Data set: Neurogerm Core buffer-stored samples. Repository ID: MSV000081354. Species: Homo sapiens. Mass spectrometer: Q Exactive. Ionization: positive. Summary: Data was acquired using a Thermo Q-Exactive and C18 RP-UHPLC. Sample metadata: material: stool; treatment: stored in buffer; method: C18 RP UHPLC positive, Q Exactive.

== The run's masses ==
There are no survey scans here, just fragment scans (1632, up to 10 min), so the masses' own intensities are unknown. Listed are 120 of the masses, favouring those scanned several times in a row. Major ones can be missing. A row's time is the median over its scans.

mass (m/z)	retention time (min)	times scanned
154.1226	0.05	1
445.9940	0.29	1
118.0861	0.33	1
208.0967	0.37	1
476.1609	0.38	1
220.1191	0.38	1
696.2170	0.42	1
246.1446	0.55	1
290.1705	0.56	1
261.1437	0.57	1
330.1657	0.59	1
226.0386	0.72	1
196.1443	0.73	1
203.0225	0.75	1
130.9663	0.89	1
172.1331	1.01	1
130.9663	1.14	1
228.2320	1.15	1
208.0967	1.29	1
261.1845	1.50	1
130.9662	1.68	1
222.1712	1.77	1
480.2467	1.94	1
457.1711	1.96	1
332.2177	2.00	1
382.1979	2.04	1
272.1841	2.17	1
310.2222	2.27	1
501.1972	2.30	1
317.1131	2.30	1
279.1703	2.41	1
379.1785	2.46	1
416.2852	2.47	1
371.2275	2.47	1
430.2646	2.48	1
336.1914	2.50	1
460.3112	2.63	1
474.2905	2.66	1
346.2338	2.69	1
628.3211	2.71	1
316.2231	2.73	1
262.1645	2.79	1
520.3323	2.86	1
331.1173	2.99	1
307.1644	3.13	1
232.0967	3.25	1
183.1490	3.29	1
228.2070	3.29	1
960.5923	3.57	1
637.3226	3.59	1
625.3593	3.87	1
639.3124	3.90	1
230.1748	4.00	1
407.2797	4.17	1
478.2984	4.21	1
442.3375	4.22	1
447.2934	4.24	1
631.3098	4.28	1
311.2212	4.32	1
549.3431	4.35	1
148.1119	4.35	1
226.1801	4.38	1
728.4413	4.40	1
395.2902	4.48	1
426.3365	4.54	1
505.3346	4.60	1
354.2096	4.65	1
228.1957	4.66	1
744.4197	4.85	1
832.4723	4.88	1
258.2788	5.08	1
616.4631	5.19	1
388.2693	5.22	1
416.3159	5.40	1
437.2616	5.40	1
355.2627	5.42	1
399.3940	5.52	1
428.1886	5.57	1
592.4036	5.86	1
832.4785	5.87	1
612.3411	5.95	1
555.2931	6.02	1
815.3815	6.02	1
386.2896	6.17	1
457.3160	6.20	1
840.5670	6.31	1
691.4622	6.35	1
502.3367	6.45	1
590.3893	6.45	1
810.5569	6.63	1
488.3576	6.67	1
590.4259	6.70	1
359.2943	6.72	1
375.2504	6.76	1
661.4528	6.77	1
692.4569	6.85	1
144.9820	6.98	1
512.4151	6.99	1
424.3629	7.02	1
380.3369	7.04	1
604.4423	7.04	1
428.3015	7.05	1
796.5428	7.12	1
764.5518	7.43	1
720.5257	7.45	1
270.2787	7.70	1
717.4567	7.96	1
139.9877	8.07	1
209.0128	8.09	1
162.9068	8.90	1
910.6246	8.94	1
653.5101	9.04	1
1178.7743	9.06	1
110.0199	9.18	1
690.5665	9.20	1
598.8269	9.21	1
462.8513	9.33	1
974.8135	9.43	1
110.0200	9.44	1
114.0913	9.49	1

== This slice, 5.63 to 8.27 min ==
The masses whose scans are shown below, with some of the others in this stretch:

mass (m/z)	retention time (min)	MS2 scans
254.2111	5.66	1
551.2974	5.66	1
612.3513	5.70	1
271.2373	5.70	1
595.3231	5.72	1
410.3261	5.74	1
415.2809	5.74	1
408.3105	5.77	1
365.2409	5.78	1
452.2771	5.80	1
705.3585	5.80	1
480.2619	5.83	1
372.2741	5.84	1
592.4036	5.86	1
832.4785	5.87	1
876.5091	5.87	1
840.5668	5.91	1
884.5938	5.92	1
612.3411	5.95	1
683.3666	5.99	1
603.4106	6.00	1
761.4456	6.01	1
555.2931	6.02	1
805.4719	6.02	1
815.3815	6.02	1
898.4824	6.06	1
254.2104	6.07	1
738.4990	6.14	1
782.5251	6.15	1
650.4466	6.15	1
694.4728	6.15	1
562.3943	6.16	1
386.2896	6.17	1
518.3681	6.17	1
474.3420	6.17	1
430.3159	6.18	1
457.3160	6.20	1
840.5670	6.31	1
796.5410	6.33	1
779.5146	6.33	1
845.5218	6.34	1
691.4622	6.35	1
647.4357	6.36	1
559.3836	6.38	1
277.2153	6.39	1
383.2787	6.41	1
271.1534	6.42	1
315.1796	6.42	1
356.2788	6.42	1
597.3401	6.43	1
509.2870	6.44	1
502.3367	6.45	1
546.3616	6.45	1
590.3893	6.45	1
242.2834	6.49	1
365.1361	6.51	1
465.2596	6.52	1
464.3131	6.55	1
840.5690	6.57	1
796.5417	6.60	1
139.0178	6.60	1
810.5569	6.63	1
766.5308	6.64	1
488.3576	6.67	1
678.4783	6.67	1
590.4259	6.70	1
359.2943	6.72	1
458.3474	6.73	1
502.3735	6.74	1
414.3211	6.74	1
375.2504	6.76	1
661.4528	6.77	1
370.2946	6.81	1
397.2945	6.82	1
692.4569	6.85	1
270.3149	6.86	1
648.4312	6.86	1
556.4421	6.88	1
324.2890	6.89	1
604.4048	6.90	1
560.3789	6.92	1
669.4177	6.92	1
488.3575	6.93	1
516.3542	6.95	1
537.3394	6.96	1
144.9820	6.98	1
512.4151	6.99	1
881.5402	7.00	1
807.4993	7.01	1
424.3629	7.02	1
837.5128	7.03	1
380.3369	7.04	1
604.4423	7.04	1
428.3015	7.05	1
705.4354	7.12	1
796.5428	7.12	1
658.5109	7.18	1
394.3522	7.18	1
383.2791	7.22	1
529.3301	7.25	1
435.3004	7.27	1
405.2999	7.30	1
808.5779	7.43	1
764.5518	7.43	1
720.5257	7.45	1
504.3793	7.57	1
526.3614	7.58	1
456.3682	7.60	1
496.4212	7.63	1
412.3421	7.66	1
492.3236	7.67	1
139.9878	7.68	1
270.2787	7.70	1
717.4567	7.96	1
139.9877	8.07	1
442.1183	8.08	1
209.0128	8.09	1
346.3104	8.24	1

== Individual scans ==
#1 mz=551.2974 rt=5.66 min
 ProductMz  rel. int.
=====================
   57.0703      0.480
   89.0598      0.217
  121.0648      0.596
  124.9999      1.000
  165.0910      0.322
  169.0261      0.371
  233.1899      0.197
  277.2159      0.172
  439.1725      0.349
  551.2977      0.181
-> C26H48O10P+; most likely C26H47O10P as [M+H]+. No structure assigned. Estimated probability 0.94.
Ranked candidates for C26H47O10P [M+H]+:
  CC(C)(C)CC(C)(C)c1ccc(OCCOCCOCCOCCOCCOCCOP(=O)(O)O)cc1 (in silico) (15%)
  not listed (85%)
Peak formulas, by exact mass:
  551.2977 precursor
  439.1725 C18H32O10P+
  277.2159 C18H29O2+
  233.1899 C16H25O+
  169.0261 C4H10O5P+
  165.0910 C10H13O2+
  124.9999 C2H6O4P+
  121.0648 C8H9O+
  89.0598 C4H9O2+
  57.0703 C4H9+

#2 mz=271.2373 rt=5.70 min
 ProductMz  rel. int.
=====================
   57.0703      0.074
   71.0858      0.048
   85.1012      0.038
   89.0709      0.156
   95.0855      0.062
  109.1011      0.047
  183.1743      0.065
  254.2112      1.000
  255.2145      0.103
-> C15H31N2O2+; most likely C15H30N2O2 as [M+H]+. No structure assigned. Estimated probability 0.97.
Peak formulas, by exact mass:
  254.2112 C15H28NO2+
  183.1743 C12H23O+
  109.1011 C8H13+
  95.0855 C7H11+
  89.0709 C3H9N2O+
  71.0858 C5H11+
  57.0703 C4H9+

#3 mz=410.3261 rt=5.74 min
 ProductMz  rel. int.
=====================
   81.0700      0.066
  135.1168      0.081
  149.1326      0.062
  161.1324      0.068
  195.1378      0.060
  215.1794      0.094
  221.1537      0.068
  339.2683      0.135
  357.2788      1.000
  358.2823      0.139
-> ChenoDeoxyCholic acid, CC(CCC(=O)O)C1CCC2C3C(O)CC4CC(O)CCC4(C)C3CCC12C or a close isomer (C24H40O4, [M+NH4]+). Estimated probability 0.91.
Peak formulas, by exact mass:
  357.2788 C24H37O2+
  339.2683 C24H35O+
  221.1537 C14H21O2+
  215.1794 C16H23+
  195.1378 C12H19O2+
  161.1324 C12H17+
  149.1326 C11H17+
  135.1168 C10H15+
  81.0700 C6H9+

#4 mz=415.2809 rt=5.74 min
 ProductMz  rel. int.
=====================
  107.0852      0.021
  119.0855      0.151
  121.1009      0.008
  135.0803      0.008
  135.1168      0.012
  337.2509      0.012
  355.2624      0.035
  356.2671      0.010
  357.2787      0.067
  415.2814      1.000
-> Comes out with scan 3, and the two masses fit one molecule, C24H40O4, as [M+NH4]+ there and [M+Na]+ here. Without that clue: Level 3: C24H40O4 | [M+Na]+ | Deoxycholic acid or isomer | CC(CCC(=O)O)C1CCC2C3CCC4CC(O)CCC4(C)C3CC(O)C12C Ambiguous: ChenoDeoxyCholic acid (CC(CCC(=O)O)C1CCC2C3C(O)CC4CC(O)CCC4(C)C3CCC12C) fits too.
Peak formulas, by exact mass:
  415.2814 precursor
  357.2787 C24H37O2+
  135.1168 C10H15+
  135.0803 C9H11O+
  121.1009 C9H13+
  119.0855 C9H11+
  107.0852 C8H11+

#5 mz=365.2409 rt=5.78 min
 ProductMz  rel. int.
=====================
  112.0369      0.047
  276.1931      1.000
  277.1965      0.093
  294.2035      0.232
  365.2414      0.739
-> C18H34N2NaO4+; most likely C18H34N2O4 as [M+Na]+. No structure assigned. Estimated probability 0.96.
Ranked candidates for C18H34N2O4 [M+Na]+:
  CCCCCCCCCCCC(=O)N(C)CC(=O)NC(C)C(=O)O (in silico) (16%)
  not listed (84%)
Peak formulas, by exact mass:
  365.2414 precursor
  294.2035 C15H29NNaO3+
  276.1931 C15H27NNaO2+
  112.0369 C3H7NNaO2+

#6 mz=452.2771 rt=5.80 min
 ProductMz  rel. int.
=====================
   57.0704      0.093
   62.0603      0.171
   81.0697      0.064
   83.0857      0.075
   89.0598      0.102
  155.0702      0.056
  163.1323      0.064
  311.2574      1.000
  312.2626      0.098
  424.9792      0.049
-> [M+H]+ of LPE 16:1, C21H42NO7P (rule-based lipid annotation).
Peak formulas, by exact mass:
  311.2574 C19H35O3+
  163.1323 C8H19O3+
  155.0702 C8H11O3+
  89.0598 C4H9O2+
  83.0857 C6H11+
  81.0697 C6H9+
  62.0603 C2H8NO+
  57.0704 C4H9+

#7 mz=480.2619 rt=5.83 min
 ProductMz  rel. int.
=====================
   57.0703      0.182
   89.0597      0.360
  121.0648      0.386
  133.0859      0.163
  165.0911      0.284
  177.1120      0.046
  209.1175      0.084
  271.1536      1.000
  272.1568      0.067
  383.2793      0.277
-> C22H42NO8S+; most likely C22H38O8S as [M+NH4]+. No structure assigned. Estimated probability 0.99. Class: Benzene and substituted derivatives.
Ranked candidates for C22H38O8S [M+NH4]+:
  CC(C)(C)CC(C)(C)c1ccc(OCCOCCOCCOCCOS(=O)(=O)O)cc1 (in silico) (22%)
  not listed (78%)
Peak formulas, by exact mass:
  383.2793 C22H39O5+
  271.1536 C14H23O5+
  209.1175 C12H17O3+
  177.1120 C8H17O4+
  165.0911 C10H13O2+
  133.0859 C6H13O3+
  121.0648 C8H9O+
  89.0597 C4H9O2+
  57.0703 C4H9+

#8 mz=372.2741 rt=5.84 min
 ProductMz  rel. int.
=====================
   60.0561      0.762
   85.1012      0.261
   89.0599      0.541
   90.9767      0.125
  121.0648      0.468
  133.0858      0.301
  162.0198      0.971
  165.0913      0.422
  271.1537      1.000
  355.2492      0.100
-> Composition C20H38NO5+; not identified further. Estimated probability 0.99.
Peak formulas, by exact mass:
  271.1537 C14H23O5+
  165.0913 C10H13O2+
  121.0648 C8H9O+
  85.1012 C6H13+

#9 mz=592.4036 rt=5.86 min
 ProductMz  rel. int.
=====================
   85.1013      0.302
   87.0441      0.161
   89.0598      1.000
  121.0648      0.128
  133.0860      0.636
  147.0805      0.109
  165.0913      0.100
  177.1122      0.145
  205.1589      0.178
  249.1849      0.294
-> Level 3: related to the [M+NH4]+ ion of Nonoxynol-9, CCCCCCCCCc1ccc(OCCOCCOCCOCCOCCOCCOCCOCCOCCO)cc1, with -C3H6 (-42.0470 Da). So [M+NH4]+ of C30H54O10. The formula is firmer than the structure.
Peak formulas, by exact mass:
  249.1849 C16H25O2+
  205.1589 C14H21O+
  177.1122 C8H17O4+
  165.0913 C10H13O2+
  147.0805 C10H11O+
  133.0860 C6H13O3+
  121.0648 C8H9O+
  89.0598 C4H9O2+
  87.0441 C4H7O2+
  85.1013 C6H13+

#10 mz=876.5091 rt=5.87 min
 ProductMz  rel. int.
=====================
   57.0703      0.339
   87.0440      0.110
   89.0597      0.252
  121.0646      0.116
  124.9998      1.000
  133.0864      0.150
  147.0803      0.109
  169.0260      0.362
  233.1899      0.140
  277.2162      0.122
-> By mass alone: 133.0864 C6H13O3+, 121.0646 C8H9O+, 89.0597 C4H9O2+, 87.0440 C4H7O2+, 57.0703 C4H9+. No confident formula. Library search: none.

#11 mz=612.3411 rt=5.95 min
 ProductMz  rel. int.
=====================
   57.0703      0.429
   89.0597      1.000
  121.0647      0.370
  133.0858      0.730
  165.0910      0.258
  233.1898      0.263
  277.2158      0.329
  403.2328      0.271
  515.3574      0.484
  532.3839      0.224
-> Composition C28H54NO11S+; not identified further. Estimated probability 0.97.
Peak formulas, by exact mass:
  532.3839 C28H54NO8+
  515.3574 C28H51O8+
  403.2328 C20H35O8+
  277.2158 C18H29O2+
  233.1898 C16H25O+
  165.0910 C10H13O2+
  133.0858 C6H13O3+
  121.0647 C8H9O+
  89.0597 C4H9O2+
  57.0703 C4H9+

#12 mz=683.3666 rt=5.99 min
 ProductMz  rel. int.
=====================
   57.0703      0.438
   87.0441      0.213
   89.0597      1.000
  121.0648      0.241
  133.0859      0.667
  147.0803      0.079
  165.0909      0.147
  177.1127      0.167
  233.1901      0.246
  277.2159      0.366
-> Best ion formula, uncertain: C32H59O13S+. This ion alone may not settle the call. Estimated probability 0.68.
Peak formulas, by exact mass:
  277.2159 C18H29O2+
  233.1901 C16H25O+
  177.1127 C8H17O4+
  165.0909 C10H13O2+
  147.0803 C10H11O+
  133.0859 C6H13O3+
  121.0648 C8H9O+
  89.0597 C4H9O2+
  87.0441 C4H7O2+
  57.0703 C4H9+

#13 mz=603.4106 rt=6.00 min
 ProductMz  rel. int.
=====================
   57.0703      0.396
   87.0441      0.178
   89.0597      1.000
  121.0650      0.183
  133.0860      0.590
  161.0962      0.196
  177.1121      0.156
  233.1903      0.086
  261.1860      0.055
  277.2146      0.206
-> Tentatively Igepal CA, CC(C)(C)CC(C)(C)c1ccc(OCCOCCOCCOCCOCCOCCOCCOCCOCCO)cc1 (C32H58O10, [M+H]+). Estimated probability 0.56.
Ranked candidates for C32H58O10 [M+H]+:
  Igepal CA, CC(C)(C)CC(C)(C)c1ccc(OCCOCCOCCOCCOCCOCCOCCOCCOCCO)cc1 (56%)
  not listed (44%)
Peak formulas, by exact mass:
  233.1903 C16H25O+
  177.1121 C8H17O4+
  161.0962 C11H13O+
  133.0860 C6H13O3+
  121.0650 C8H9O+
  89.0597 C4H9O2+
  87.0441 C4H7O2+
  57.0703 C4H9+

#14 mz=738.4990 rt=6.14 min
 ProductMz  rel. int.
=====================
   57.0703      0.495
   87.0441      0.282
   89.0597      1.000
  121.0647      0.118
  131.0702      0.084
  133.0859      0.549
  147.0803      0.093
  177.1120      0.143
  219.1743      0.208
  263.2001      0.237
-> C37H72NO13+; most likely C37H68O13 as [M+NH4]+. No structure assigned. Estimated probability 0.96.
Peak formulas, by exact mass:
  263.2001 C17H27O2+
  219.1743 C15H23O+
  177.1120 C8H17O4+
  147.0803 C10H11O+
  133.0859 C6H13O3+
  131.0702 C6H11O3+
  121.0647 C8H9O+
  89.0597 C4H9O2+
  87.0441 C4H7O2+
  57.0703 C4H9+

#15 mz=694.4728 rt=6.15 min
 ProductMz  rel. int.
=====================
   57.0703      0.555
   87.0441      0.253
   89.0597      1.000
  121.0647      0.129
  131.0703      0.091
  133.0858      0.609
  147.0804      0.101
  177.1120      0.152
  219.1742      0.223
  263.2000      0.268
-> C35H68NO12+; most likely C35H64O12 as [M+NH4]+. No structure assigned. Estimated probability 0.97.
Peak formulas, by exact mass:
  263.2000 C17H27O2+
  219.1742 C15H23O+
  177.1120 C8H17O4+
  147.0804 C10H11O+
  133.0858 C6H13O3+
  131.0703 C6H11O3+
  121.0647 C8H9O+
  89.0597 C4H9O2+
  87.0441 C4H7O2+
  57.0703 C4H9+

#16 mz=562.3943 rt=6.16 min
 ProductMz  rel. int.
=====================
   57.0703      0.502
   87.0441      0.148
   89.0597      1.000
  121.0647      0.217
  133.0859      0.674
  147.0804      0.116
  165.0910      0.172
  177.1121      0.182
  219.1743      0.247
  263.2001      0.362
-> C29H56NO9+; most likely C29H52O9 as [M+NH4]+. No structure assigned. Estimated probability 0.95.
Peak formulas, by exact mass:
  263.2001 C17H27O2+
  219.1743 C15H23O+
  177.1121 C8H17O4+
  165.0910 C10H13O2+
  147.0804 C10H11O+
  133.0859 C6H13O3+
  121.0647 C8H9O+
  89.0597 C4H9O2+
  87.0441 C4H7O2+
  57.0703 C4H9+

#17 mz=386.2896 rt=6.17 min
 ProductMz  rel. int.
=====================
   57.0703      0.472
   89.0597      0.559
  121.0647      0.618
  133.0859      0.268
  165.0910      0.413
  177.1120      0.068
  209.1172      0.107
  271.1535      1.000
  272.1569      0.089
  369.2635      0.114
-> Composition C21H40NO5+; not identified further. Estimated probability 1.00.
Peak formulas, by exact mass:
  369.2635 C21H37O5+
  271.1535 C14H23O5+
  209.1172 C12H17O3+
  165.0910 C10H13O2+
  121.0647 C8H9O+
  57.0703 C4H9+

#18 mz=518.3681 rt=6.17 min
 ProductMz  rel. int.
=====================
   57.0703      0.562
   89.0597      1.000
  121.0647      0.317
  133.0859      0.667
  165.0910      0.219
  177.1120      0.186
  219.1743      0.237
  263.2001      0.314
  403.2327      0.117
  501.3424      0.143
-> C27H52NO8+; most likely C27H48O8 as [M+NH4]+. No structure assigned. Estimated probability 0.95.
Peak formulas, by exact mass:
  501.3424 C27H49O8+
  403.2327 C20H35O8+
  263.2001 C17H27O2+
  219.1743 C15H23O+
  165.0910 C10H13O2+
  121.0647 C8H9O+
  57.0703 C4H9+

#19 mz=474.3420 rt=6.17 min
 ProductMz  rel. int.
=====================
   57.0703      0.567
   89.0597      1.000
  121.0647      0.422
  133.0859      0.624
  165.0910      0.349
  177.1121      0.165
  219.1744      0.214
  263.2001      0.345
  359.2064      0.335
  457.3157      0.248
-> C25H48NO7+; most likely C25H44O7 as [M+NH4]+. No structure assigned. Estimated probability 0.98. Class: Benzene and substituted derivatives.
Peak formulas, by exact mass:
  457.3157 C25H45O7+
  359.2064 C18H31O7+
  219.1744 C15H23O+
  165.0910 C10H13O2+
  121.0647 C8H9O+
  57.0703 C4H9+

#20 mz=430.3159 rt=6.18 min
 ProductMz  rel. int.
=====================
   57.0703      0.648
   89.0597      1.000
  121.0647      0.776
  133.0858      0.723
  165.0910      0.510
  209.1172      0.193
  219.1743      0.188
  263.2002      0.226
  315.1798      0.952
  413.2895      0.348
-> C23H44NO6+; most likely C23H40O6 as [M+NH4]+. No structure assigned. Estimated probability 0.98.
Peak formulas, by exact mass:
  413.2895 C23H41O6+
  315.1798 C16H27O6+
  219.1743 C15H23O+
  209.1172 C12H17O3+
  165.0910 C10H13O2+
  121.0647 C8H9O+
  57.0703 C4H9+

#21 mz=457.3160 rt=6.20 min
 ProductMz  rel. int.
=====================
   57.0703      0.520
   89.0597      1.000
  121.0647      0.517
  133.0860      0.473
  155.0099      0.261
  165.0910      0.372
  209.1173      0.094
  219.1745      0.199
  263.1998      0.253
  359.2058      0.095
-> Comes out with scan 19, and together they fit one molecule, C25H44O7, as [M+NH4]+ there and [M+H]+ here. The ion is then C25H45O7+.
Peak formulas, by exact mass:
  359.2058 C18H31O7+
  263.1998 C17H27O2+
  219.1745 C15H23O+
  209.1173 C12H17O3+
  165.0910 C10H13O2+
  121.0647 C8H9O+
  57.0703 C4H9+

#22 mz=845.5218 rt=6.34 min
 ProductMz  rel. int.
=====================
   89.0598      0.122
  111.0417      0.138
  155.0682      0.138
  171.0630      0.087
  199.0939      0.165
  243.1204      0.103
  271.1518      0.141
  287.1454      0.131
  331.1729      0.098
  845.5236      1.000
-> C42H78NaO15+; most likely C42H78O15 as [M+Na]+. No structure assigned. Estimated probability 0.95.
Ranked candidates for C42H78O15 [M+Na]+:
  Triton X-100.14, CC(C)(C)CC(C)(C)c1ccc(OCCOCCOCCOCCOCCOCCOCCOCCOCCOCCOCCOCCOCCOCCO)cc1 (41%)
  CCCCCCCCc1ccc(OCCOCCOCCOCCOCCOCCOCCOCCOCCOCCOCCOCCOCCOCCO)cc1 (16%)
  not listed (43%)
Peak formulas, by exact mass:
  845.5236 precursor
  331.1729 C14H28NaO7+
  287.1454 C12H24NaO6+
  271.1518 C12H24NaO5+
  243.1204 C10H20NaO5+
  199.0939 C8H16NaO4+
  171.0630 C6H12NaO4+
  155.0682 C6H12NaO3+
  111.0417 C4H8NaO2+
  89.0598 C4H9O2+

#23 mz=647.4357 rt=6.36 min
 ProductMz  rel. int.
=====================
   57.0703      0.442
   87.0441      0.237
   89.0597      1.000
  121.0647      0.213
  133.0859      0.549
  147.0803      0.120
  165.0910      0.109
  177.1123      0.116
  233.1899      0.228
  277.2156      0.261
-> Composition C34H63O11+; not identified further. Estimated probability 0.93.
Peak formulas, by exact mass:
  277.2156 C18H29O2+
  233.1899 C16H25O+
  177.1123 C8H17O4+
  165.0910 C10H13O2+
  147.0803 C10H11O+
  133.0859 C6H13O3+
  121.0647 C8H9O+
  89.0597 C4H9O2+
  87.0441 C4H7O2+
  57.0703 C4H9+

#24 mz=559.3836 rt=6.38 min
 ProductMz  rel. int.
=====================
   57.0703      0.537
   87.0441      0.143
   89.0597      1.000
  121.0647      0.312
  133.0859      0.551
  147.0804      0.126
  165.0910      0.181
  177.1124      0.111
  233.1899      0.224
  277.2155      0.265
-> [M+H]+ of C30H54O9, probably Anapoe-X-114, CC(C)(C)CC(C)(C)c1ccc(OCCOCCOCCOCCOCCOCCOCCOCCO)cc1. Estimated probability 0.70.
Ranked candidates for C30H54O9 [M+H]+:
  Anapoe-X-114, CC(C)(C)CC(C)(C)c1ccc(OCCOCCOCCOCCOCCOCCOCCOCCO)cc1 (70%)
  not listed (30%)
Peak formulas, by exact mass:
  277.2155 C18H29O2+ (*CCOCCOc1ccc(C(C)(C)CC(C)(C)C)cc1)
  233.1899 C16H25O+ (*CCOc1ccc(C(C)(C)CC(C)(C)C)cc1)
  177.1124 C8H17O4+ (*CCOCCOCCOCCO)
  165.0910 C10H13O2+
  147.0804 C10H11O+
  133.0859 C6H13O3+ (*CCOCCOCCO)
  121.0647 C8H9O+
  89.0597 C4H9O2+ (*CCOCCO)
  87.0441 C4H7O2+
  57.0703 C4H9+ (*C(C)(C)C)

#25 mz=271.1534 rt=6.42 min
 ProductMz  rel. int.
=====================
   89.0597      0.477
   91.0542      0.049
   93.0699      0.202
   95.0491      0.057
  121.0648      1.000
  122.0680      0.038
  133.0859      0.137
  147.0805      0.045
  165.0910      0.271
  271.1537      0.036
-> Composition C14H23O5+; not identified further. Estimated probability 1.00. Class: Phenol ethers. Possibly formed in the source.
Peak formulas, by exact mass:
  271.1537 precursor
  165.0910 C10H13O2+
  147.0805 C10H11O+
  133.0859 C6H13O3+
  121.0648 C8H9O+
  95.0491 C6H7O+
  93.0699 C7H9+
  91.0542 C7H7+
  89.0597 C4H9O2+

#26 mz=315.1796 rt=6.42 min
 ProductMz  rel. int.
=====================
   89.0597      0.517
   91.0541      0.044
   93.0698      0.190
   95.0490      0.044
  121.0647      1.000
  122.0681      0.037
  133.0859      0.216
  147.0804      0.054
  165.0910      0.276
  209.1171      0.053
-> Composition C16H27O6+; not identified further. Possibly formed in the source. Estimated probability 1.00.
Peak formulas, by exact mass:
  209.1171 C12H17O3+
  165.0910 C10H13O2+
  147.0804 C10H11O+
  133.0859 C6H13O3+
  121.0647 C8H9O+
  95.0490 C6H7O+
  93.0698 C7H9+
  91.0541 C7H7+
  89.0597 C4H9O2+

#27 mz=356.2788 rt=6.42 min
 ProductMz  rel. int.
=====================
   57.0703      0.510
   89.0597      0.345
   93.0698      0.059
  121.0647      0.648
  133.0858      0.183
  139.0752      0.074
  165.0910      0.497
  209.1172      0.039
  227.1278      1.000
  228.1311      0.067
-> Composition C20H38NO4+; not identified further. Estimated probability 1.00. Class: Benzene and substituted derivatives.
Peak formulas, by exact mass:
  227.1278 C12H19O4+
  165.0910 C10H13O2+
  139.0752 C8H11O2+
  121.0647 C8H9O+
  93.0698 C7H9+
  57.0703 C4H9+

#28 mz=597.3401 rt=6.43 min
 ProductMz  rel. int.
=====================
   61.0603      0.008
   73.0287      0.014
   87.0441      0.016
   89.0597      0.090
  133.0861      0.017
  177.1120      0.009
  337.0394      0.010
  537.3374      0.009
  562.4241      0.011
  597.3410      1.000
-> Appears at about the same time as scan 24, and the two masses fit one molecule, C30H54O9, as [M+H]+ there and [M+K]+ here. The ion is then C30H54KO9+.
Peak formulas, by exact mass:
  597.3410 precursor
  177.1120 C8H17O4+
  133.0861 C6H13O3+
  89.0597 C4H9O2+
  87.0441 C4H7O2+
  73.0287 C3H5O2+

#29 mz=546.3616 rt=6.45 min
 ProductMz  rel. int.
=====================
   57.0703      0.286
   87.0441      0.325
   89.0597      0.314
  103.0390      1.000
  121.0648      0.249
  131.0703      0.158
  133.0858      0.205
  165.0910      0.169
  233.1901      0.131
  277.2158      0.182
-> C28H52NO9+; most likely C28H48O9 as [M+NH4]+. No structure assigned. Estimated probability 0.98. Class: Benzene and substituted derivatives.
Ranked candidates for C28H48O9 [M+NH4]+:
  CC(C)(C)CC(C)(C)c1ccc(OCCOCCOCCOCCOCCOCCOCC(=O)O)cc1 (in silico) (22%)
  CCCCCCCCc1ccc(OCCOCCOCCOCCOCCOCCOCC(=O)O)cc1 (6%)
  not listed (72%)
Peak formulas, by exact mass:
  277.2158 C18H29O2+
  233.1901 C16H25O+
  165.0910 C10H13O2+
  133.0858 C6H13O3+
  131.0703 C6H11O3+
  121.0648 C8H9O+
  103.0390 C4H7O3+
  89.0597 C4H9O2+
  87.0441 C4H7O2+
  57.0703 C4H9+

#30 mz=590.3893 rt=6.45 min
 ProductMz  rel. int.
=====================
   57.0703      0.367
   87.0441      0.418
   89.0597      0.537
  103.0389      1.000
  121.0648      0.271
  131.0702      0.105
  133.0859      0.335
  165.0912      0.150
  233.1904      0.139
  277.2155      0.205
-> C30H56NO10+; most likely C30H52O10 as [M+NH4]+. No structure assigned. Estimated probability 0.96.
Ranked candidates for C30H52O10 [M+NH4]+:
  CC(C)(C)CC(C)(C)c1ccc(OCCOCCOCCOCCOCCOCCOCCOCC(=O)O)cc1 (in silico) (18%)
  CCCCCCCCc1ccc(OCCOCCOCCOCCOCCOCCOCCOCC(=O)O)cc1 (7%)
  not listed (75%)
Peak formulas, by exact mass:
  277.2155 C18H29O2+
  233.1904 C16H25O+
  165.0912 C10H13O2+
  133.0859 C6H13O3+
  131.0702 C6H11O3+
  121.0648 C8H9O+
  103.0389 C4H7O3+
  89.0597 C4H9O2+
  87.0441 C4H7O2+
  57.0703 C4H9+

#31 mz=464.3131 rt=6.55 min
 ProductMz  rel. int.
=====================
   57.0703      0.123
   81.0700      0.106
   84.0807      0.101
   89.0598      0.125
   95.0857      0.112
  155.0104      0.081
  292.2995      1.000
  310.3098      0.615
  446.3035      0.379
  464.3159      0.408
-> C23H47NO6P+; most likely C23H46NO6P as [M+H]+. No structure assigned. Estimated probability 0.96.
Ranked candidates for C23H46NO6P [M+H]+:
  CCCCCC=CCC=CCCCCCCCCNCCOP(=O)(O)OCC(O)CO (in silico) (13%)
  not listed (87%)
Peak formulas, by exact mass:
  464.3159 precursor
  446.3035 C23H45NO5P+
  310.3098 C20H40NO+
  292.2995 C20H38N+
  155.0104 C3H8O5P+
  95.0857 C7H11+
  84.0807 C5H10N+
  81.0700 C6H9+
  57.0703 C4H9+

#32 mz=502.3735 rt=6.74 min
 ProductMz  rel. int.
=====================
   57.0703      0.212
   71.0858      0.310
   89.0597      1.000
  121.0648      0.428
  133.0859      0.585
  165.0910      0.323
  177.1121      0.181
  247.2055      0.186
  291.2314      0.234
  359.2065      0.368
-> Composition C27H52NO7+; not identified further. Estimated probability 1.00.
Peak formulas, by exact mass:
  359.2065 C18H31O7+
  247.2055 C17H27O+
  165.0910 C10H13O2+
  121.0648 C8H9O+
  71.0858 C5H11+
  57.0703 C4H9+

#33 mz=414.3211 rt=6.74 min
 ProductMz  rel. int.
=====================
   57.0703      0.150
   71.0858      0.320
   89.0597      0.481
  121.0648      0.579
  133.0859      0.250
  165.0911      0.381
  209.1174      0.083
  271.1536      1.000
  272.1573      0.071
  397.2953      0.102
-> Composition C23H44NO5+; not identified further. Estimated probability 1.00.
Peak formulas, by exact mass:
  397.2953 C23H41O5+
  271.1536 C14H23O5+
  209.1174 C12H17O3+
  165.0911 C10H13O2+
  121.0648 C8H9O+
  71.0858 C5H11+
  57.0703 C4H9+

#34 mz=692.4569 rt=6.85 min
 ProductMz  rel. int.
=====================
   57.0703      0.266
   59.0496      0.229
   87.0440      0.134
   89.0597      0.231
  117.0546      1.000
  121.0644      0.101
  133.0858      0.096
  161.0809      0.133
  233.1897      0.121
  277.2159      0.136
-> C35H66NO12+; most likely C35H62O12 as [M+NH4]+. No structure assigned. Estimated probability 0.98.
Ranked candidates for C35H62O12 [M+NH4]+:
  COC(=O)COCCOCCOCCOCCOCCOCCOCCOCCOCCOc1ccc(C(C)(C)CC(C)(C)C)cc1 (in silico) (20%)
  CCCCCCCCc1ccc(OCCOCCOCCOCCOCCOCCOCCOCCOCCOCC(=O)OC)cc1 (6%)
  not listed (74%)
Peak formulas, by exact mass:
  277.2159 C18H29O2+
  233.1897 C16H25O+
  161.0809 C7H13O4+
  133.0858 C6H13O3+
  121.0644 C8H9O+
  117.0546 C5H9O3+
  89.0597 C4H9O2+
  87.0440 C4H7O2+
  59.0496 C3H7O+
  57.0703 C4H9+

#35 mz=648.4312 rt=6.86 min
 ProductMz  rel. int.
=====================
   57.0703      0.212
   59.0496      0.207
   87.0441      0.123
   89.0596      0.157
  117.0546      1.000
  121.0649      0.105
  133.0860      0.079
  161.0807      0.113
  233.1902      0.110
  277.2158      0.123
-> C33H62NO11+; most likely C33H58O11 as [M+NH4]+. No structure assigned. Estimated probability 0.98.
Ranked candidates for C33H58O11 [M+NH4]+:
  COC(=O)COCCOCCOCCOCCOCCOCCOCCOCCOc1ccc(C(C)(C)CC(C)(C)C)cc1 (in silico) (19%)
  CCCCCCCCc1ccc(OCCOCCOCCOCCOCCOCCOCCOCCOCC(=O)OC)cc1 (4%)
  not listed (77%)
Peak formulas, by exact mass:
  277.2158 C18H29O2+
  233.1902 C16H25O+
  161.0807 C7H13O4+
  133.0860 C6H13O3+
  121.0649 C8H9O+
  117.0546 C5H9O3+
  89.0596 C4H9O2+
  87.0441 C4H7O2+
  59.0496 C3H7O+
  57.0703 C4H9+

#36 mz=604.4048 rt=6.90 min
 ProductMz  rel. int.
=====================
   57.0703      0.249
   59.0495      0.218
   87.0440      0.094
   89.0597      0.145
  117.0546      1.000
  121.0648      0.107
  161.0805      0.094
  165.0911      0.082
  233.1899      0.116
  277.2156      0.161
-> C31H58NO10+; most likely C31H54O10 as [M+NH4]+. No structure assigned. Estimated probability 0.99.
Ranked candidates for C31H54O10 [M+NH4]+:
  COC(=O)COCCOCCOCCOCCOCCOCCOCCOc1ccc(C(C)(C)CC(C)(C)C)cc1 (in silico) (17%)
  CCCCCCCCc1ccc(OCCOCCOCCOCCOCCOCCOCCOCC(=O)OC)cc1 (10%)
  not listed (73%)
Peak formulas, by exact mass:
  277.2156 C18H29O2+
  233.1899 C16H25O+
  165.0911 C10H13O2+
  161.0805 C7H13O4+
  121.0648 C8H9O+
  117.0546 C5H9O3+
  89.0597 C4H9O2+
  87.0440 C4H7O2+
  59.0495 C3H7O+
  57.0703 C4H9+

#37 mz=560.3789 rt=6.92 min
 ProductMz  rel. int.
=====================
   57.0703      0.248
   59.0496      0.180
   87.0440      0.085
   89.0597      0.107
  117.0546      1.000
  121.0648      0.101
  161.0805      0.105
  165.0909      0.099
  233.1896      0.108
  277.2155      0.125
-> C29H54NO9+; most likely C29H50O9 as [M+NH4]+. No structure assigned. Estimated probability 0.98. Class: Benzene and substituted derivatives.
Ranked candidates for C29H50O9 [M+NH4]+:
  COC(=O)COCCOCCOCCOCCOCCOCCOc1ccc(C(C)(C)CC(C)(C)C)cc1 (in silico) (22%)
  CCCCCCCCc1ccc(OCCOCCOCCOCCOCCOCCOCC(=O)OC)cc1 (5%)
  not listed (73%)
Peak formulas, by exact mass:
  277.2155 C18H29O2+
  233.1896 C16H25O+
  165.0909 C10H13O2+
  161.0805 C7H13O4+
  121.0648 C8H9O+
  117.0546 C5H9O3+
  89.0597 C4H9O2+
  87.0440 C4H7O2+
  59.0496 C3H7O+
  57.0703 C4H9+

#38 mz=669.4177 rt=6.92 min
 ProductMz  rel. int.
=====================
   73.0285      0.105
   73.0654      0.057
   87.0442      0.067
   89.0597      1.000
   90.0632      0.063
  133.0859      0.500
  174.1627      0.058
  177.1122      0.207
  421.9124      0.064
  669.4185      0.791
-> C34H62NaO11+; most likely C34H62O11 as [M+Na]+. No structure assigned. This ion alone may not settle the call. Estimated probability 0.92.
Peak formulas, by exact mass:
  669.4185 precursor
  177.1122 C8H17O4+
  133.0859 C6H13O3+
  89.0597 C4H9O2+
  87.0442 C4H7O2+
  73.0654 C4H9O+
  73.0285 C3H5O2+

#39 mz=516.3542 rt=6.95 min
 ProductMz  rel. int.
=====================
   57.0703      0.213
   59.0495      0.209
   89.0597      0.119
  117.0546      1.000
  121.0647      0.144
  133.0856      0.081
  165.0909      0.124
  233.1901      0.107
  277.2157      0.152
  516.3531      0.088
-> C27H50NO8+; most likely C27H46O8 as [M+NH4]+. No structure assigned. Estimated probability 0.98. Class: Benzene and substituted derivatives.
Ranked candidates for C27H46O8 [M+NH4]+:
  COC(=O)COCCOCCOCCOCCOCCOc1ccc(C(C)(C)CC(C)(C)C)cc1 (in silico) (23%)
  not listed (77%)
Peak formulas, by exact mass:
  516.3531 precursor
  277.2157 C18H29O2+
  233.1901 C16H25O+
  165.0909 C10H13O2+
  121.0647 C8H9O+
  117.0546 C5H9O3+
  59.0495 C3H7O+
  57.0703 C4H9+

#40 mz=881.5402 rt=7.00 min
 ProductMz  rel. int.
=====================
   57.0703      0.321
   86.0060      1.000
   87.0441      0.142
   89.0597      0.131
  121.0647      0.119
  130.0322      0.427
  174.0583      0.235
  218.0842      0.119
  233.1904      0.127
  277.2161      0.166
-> By mass alone: 121.0647 C8H9O+, 89.0597 C4H9O2+, 87.0441 C4H7O2+, 57.0703 C4H9+. No confident formula. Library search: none.

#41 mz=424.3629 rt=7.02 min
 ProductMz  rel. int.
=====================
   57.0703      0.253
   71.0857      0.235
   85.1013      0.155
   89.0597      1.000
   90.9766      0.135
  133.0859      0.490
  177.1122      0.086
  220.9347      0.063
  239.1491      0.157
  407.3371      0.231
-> Laureth-5, CCCCCCCCCCCCOCCOCCOCCOCCOCCO or a close isomer (C22H46O6, [M+NH4]+). Estimated probability 0.94.
Ranked candidates for C22H46O6 [M+NH4]+:
  Laureth-5, CCCCCCCCCCCCOCCOCCOCCOCCOCCO (35%)
  CCCCCC(C)CCCCCOCCOCCOCCOCCOCCO (7%)
  CCCCCCCCC(C)CCOCCOCCOCCOCCOCCO (6%)
  CCCCCCC(C)CCCCOCCOCCOCCOCCOCCO (3%)
  not listed (49%)
Peak formulas, by exact mass:
  407.3371 C22H47O6+
  239.1491 C10H23O6+
  85.1013 C6H13+
  71.0857 C5H11+
  57.0703 C4H9+

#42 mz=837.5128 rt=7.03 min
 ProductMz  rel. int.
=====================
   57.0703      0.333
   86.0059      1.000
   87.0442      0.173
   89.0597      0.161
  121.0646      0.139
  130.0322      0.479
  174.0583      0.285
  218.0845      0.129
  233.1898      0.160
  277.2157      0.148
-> By mass alone: 121.0646 C8H9O+, 89.0597 C4H9O2+, 87.0442 C4H7O2+, 57.0703 C4H9+. No confident formula. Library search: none.

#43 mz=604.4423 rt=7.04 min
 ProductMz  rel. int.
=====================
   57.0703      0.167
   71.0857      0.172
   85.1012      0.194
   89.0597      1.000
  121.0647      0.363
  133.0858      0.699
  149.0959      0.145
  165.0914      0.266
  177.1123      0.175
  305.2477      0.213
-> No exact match. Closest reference: Nonoxynol-9, CCCCCCCCCc1ccc(OCCOCCOCCOCCOCCOCCOCCOCCOCCO)cc1 ([M+NH4]+ 634.4525), shifted by -30.0106 (-CH2O). Formula C32H58O9, [M+NH4]+. The link is tentative.
Peak formulas, by exact mass:
  305.2477 C20H33O2+
  165.0914 C10H13O2+
  149.0959 C10H13O+
  121.0647 C8H9O+
  85.1012 C6H13+
  71.0857 C5H11+
  57.0703 C4H9+

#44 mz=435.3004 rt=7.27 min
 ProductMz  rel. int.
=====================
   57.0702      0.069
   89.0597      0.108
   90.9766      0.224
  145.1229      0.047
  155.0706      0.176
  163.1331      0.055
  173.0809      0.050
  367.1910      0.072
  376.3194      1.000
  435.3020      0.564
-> By mass alone: 173.0809 C8H13O4+, 163.1331 C8H19O3+, 155.0706 C8H11O3+, 89.0597 C4H9O2+, 57.0702 C4H9+. No confident formula. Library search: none.

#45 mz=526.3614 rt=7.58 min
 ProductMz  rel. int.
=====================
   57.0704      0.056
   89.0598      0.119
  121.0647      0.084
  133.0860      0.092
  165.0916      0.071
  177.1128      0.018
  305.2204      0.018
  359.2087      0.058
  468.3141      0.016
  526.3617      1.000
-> By mass alone: 133.0860 C6H13O3+, 121.0647 C8H9O+, 89.0598 C4H9O2+, 57.0704 C4H9+. No confident formula. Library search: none.

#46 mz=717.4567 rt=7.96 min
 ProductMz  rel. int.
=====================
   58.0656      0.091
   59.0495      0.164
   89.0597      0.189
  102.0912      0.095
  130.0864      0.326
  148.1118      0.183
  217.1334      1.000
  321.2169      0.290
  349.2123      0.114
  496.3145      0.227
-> By mass alone: 148.1118 C10H14N+, 130.0864 C6H12NO2+, 102.0912 C5H12NO+, 89.0597 C4H9O2+, 59.0495 C3H7O+, 58.0656 C3H8N+. No confident formula. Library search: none.

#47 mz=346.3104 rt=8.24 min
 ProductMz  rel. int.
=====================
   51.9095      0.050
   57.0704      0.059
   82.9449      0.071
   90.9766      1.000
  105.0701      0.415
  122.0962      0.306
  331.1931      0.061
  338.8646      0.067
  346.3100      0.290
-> Composition C23H40NO+; not identified further.

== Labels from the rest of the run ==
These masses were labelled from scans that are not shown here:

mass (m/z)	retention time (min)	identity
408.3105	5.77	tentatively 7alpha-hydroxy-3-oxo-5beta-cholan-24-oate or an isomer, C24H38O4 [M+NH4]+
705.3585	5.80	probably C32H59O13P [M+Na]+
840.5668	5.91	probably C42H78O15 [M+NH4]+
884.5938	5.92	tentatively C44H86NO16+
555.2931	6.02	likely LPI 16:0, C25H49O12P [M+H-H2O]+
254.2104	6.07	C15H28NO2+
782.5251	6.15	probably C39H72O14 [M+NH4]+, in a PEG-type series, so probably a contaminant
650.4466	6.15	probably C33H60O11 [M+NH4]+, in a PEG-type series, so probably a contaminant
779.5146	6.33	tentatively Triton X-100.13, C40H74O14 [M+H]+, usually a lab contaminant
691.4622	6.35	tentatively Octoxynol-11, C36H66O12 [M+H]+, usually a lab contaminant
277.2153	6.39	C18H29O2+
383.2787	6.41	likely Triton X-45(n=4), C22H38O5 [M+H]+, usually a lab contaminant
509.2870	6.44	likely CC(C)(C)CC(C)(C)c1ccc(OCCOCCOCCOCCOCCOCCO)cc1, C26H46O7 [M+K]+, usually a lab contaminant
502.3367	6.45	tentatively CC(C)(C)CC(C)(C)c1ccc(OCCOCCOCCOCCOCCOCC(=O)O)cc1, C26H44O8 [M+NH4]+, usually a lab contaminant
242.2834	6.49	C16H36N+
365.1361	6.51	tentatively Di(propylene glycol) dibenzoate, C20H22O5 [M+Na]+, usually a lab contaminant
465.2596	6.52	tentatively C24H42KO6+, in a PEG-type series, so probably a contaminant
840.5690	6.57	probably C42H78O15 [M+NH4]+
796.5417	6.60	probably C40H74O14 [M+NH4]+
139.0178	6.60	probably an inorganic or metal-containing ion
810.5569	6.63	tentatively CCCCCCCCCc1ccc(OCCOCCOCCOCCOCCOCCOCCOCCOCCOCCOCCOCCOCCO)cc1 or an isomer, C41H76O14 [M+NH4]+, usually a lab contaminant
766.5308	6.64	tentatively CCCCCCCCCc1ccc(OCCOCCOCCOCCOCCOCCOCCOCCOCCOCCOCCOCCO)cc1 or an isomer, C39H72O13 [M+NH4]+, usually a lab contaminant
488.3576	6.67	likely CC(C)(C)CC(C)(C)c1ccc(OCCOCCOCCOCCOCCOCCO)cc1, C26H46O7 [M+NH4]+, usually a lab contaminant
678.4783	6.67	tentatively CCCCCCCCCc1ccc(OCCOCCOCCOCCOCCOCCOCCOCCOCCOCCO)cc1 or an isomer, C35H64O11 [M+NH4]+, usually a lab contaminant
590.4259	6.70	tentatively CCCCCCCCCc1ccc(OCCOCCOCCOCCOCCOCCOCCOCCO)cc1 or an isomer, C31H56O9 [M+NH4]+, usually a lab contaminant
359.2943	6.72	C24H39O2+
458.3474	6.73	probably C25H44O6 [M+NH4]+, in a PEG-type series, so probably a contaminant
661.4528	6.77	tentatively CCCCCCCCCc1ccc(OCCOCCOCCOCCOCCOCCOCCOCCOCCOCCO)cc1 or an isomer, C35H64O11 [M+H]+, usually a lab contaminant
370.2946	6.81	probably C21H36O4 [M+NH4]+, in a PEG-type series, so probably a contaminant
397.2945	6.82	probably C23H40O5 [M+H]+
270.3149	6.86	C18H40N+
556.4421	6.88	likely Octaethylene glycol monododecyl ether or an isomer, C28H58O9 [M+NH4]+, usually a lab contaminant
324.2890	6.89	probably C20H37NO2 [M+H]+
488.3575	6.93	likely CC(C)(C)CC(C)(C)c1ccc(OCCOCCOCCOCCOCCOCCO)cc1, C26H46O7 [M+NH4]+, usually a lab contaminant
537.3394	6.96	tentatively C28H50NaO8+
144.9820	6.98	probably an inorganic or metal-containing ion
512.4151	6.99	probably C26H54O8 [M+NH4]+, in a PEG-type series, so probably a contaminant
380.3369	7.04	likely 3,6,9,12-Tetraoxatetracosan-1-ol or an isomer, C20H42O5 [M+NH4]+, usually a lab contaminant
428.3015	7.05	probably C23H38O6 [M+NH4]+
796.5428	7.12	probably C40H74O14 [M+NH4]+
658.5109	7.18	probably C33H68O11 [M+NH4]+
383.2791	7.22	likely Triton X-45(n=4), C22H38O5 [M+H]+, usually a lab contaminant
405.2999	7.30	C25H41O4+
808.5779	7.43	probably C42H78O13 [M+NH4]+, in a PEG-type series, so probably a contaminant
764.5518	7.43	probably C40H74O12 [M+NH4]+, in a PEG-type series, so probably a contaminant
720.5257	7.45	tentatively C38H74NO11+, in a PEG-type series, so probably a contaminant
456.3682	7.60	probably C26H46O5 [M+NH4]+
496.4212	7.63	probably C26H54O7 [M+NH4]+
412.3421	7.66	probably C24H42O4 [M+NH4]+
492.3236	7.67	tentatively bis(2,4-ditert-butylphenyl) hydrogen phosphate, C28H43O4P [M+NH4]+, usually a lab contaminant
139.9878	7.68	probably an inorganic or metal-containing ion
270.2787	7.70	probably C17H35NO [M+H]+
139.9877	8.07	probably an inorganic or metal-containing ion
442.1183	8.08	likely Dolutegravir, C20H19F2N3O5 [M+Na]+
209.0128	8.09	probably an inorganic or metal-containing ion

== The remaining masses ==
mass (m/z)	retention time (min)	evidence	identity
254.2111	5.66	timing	probably [M+H-NH3]+ of the molecule that gives 271.2373 (C15H30N2O2)
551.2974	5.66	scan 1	probably C26H47O10P [M+H]+
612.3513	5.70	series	probably a PEG-type polymer or detergent, one of a series with steps of C2H4O
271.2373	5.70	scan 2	probably C15H30N2O2 [M+H]+
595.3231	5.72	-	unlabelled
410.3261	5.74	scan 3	ChenoDeoxyCholic acid or an isomer, C24H40O4 [M+NH4]+
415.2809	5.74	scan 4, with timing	tentatively Deoxycholic acid or an isomer, C24H40O4 [M+Na]+, though it may just be [M+Na]+ of the molecule that gives 410.3261 (ChenoDeoxyCholic acid or an isomer)
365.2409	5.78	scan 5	probably C18H34N2O4 [M+Na]+
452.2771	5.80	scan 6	LPE 16:1, C21H42NO7P [M+H]+
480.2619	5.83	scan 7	probably C22H38O8S [M+NH4]+
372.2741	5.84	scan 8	C20H38NO5+
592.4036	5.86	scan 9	probably C30H54O10 [M+NH4]+
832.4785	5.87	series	probably a PEG-type polymer or detergent, one of a series with steps of C2H4O
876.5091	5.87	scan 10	unlabelled
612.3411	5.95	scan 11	C28H54NO11S+
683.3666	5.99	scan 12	tentatively C32H59O13S+
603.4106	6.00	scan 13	tentatively Igepal CA, C32H58O10 [M+H]+, usually a lab contaminant
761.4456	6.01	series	probably a PEG-type polymer or detergent, one of a series with steps of C2H4O
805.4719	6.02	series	probably a PEG-type polymer or detergent, one of a series with steps of C2H4O
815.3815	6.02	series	probably a PEG-type polymer or detergent, one of a series with steps of C2H4O
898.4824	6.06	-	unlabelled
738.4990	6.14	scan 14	probably C37H68O13 [M+NH4]+, in a PEG-type series, so probably a contaminant
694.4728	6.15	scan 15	probably C35H64O12 [M+NH4]+, in a PEG-type series, so probably a contaminant
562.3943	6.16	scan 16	probably C29H52O9 [M+NH4]+, in a PEG-type series, so probably a contaminant
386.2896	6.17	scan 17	C21H40NO5+, in a PEG-type series, so probably a contaminant
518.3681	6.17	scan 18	probably C27H48O8 [M+NH4]+, in a PEG-type series, so probably a contaminant
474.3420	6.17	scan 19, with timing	probably [M+NH4]+ of the molecule that gives 457.3160 (C25H44O7)
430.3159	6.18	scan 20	probably C23H40O6 [M+NH4]+, in a PEG-type series, so probably a contaminant
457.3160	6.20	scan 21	probably C25H44O7 [M+H]+
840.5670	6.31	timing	probably [M+NH4]+ of the molecule that gives 845.5218 (C42H78O15)
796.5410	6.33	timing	probably [M+NH4]+ of the molecule that gives 779.5146 (tentatively Triton X-100.13), usually a lab contaminant
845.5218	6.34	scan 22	probably C42H78O15 [M+Na]+
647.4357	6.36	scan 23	C34H63O11+, in a PEG-type series, so probably a contaminant
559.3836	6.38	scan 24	likely Anapoe-X-114, C30H54O9 [M+H]+, usually a lab contaminant
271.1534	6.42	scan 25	C14H23O5+
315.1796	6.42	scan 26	C16H27O6+
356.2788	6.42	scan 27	C20H38NO4+
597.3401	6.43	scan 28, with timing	probably [M+K]+ of the molecule that gives 559.3836 (likely Anapoe-X-114), usually a lab contaminant
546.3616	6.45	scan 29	probably C28H48O9 [M+NH4]+
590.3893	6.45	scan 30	probably C30H52O10 [M+NH4]+
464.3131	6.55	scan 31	probably C23H46NO6P [M+H]+
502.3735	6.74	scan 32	C27H52NO7+, in a PEG-type series, so probably a contaminant
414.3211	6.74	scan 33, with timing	probably [M+NH4]+ of the molecule that gives 397.2945 (C23H40O5)
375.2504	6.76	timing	probably [M+Na]+ of the molecule that gives 370.2946 (C21H36O4), in a PEG-type series, so probably a contaminant
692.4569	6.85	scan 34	probably C35H62O12 [M+NH4]+, in a PEG-type series, so probably a contaminant
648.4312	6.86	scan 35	probably C33H58O11 [M+NH4]+, in a PEG-type series, so probably a contaminant
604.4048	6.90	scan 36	probably C31H54O10 [M+NH4]+, in a PEG-type series, so probably a contaminant
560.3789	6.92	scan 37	probably C29H50O9 [M+NH4]+, in a PEG-type series, so probably a contaminant
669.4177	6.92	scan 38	probably C34H62O11 [M+Na]+
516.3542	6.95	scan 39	probably C27H46O8 [M+NH4]+, in a PEG-type series, so probably a contaminant
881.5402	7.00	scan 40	unlabelled
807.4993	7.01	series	probably a PEG-type polymer or detergent, one of a series with steps of C2H4O
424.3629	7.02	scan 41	Laureth-5 or an isomer, C22H46O6 [M+NH4]+, usually a lab contaminant
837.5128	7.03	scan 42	unlabelled
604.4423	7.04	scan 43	probably C32H58O9 [M+NH4]+, in a PEG-type series, so probably a contaminant
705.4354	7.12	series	probably a PEG-type polymer or detergent, one of a series with steps of C2H4O
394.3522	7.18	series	probably a PEG-type polymer or detergent, one of a series with steps of C2H4O
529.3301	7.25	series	probably a PEG-type polymer or detergent, one of a series with steps of C2H4O
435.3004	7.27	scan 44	unlabelled
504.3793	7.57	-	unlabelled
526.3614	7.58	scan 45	unlabelled
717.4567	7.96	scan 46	unlabelled
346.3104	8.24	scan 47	probably C23H40NO+

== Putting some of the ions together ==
- At 5.70 min, 2 masses probably come from one molecule, C15H30N2O2: 271.2373 [M+H]+ and 254.2111 [M+H-NH3]+.
- At 6.20 min, 2 masses probably come from one molecule, C25H44O7: 457.3160 [M+H]+ and 474.3420 [M+NH4]+.
- At 6.33 min, 2 masses probably come from one molecule, tentatively Triton X-100.13 (C40H74O14), usually a lab contaminant: 779.5146 [M+H]+ and 796.5410 [M+NH4]+.
- At 6.34 min, 2 masses probably come from one molecule, C42H78O15: 845.5218 [M+Na]+ and 840.5670 [M+NH4]+.
- At 6.38 min, 2 masses probably come from one molecule, likely Anapoe-X-114 (C30H54O9), usually a lab contaminant: 559.3836 [M+H]+ and 597.3401 [M+K]+.
- At 6.81 min, 2 masses probably come from one molecule, C21H36O4, in a PEG-type series, so probably a contaminant: 370.2946 [M+NH4]+ and 375.2504 [M+Na]+.
- At 6.82 min, 2 masses probably come from one molecule, C23H40O5: 397.2945 [M+H]+ and 414.3211 [M+NH4]+.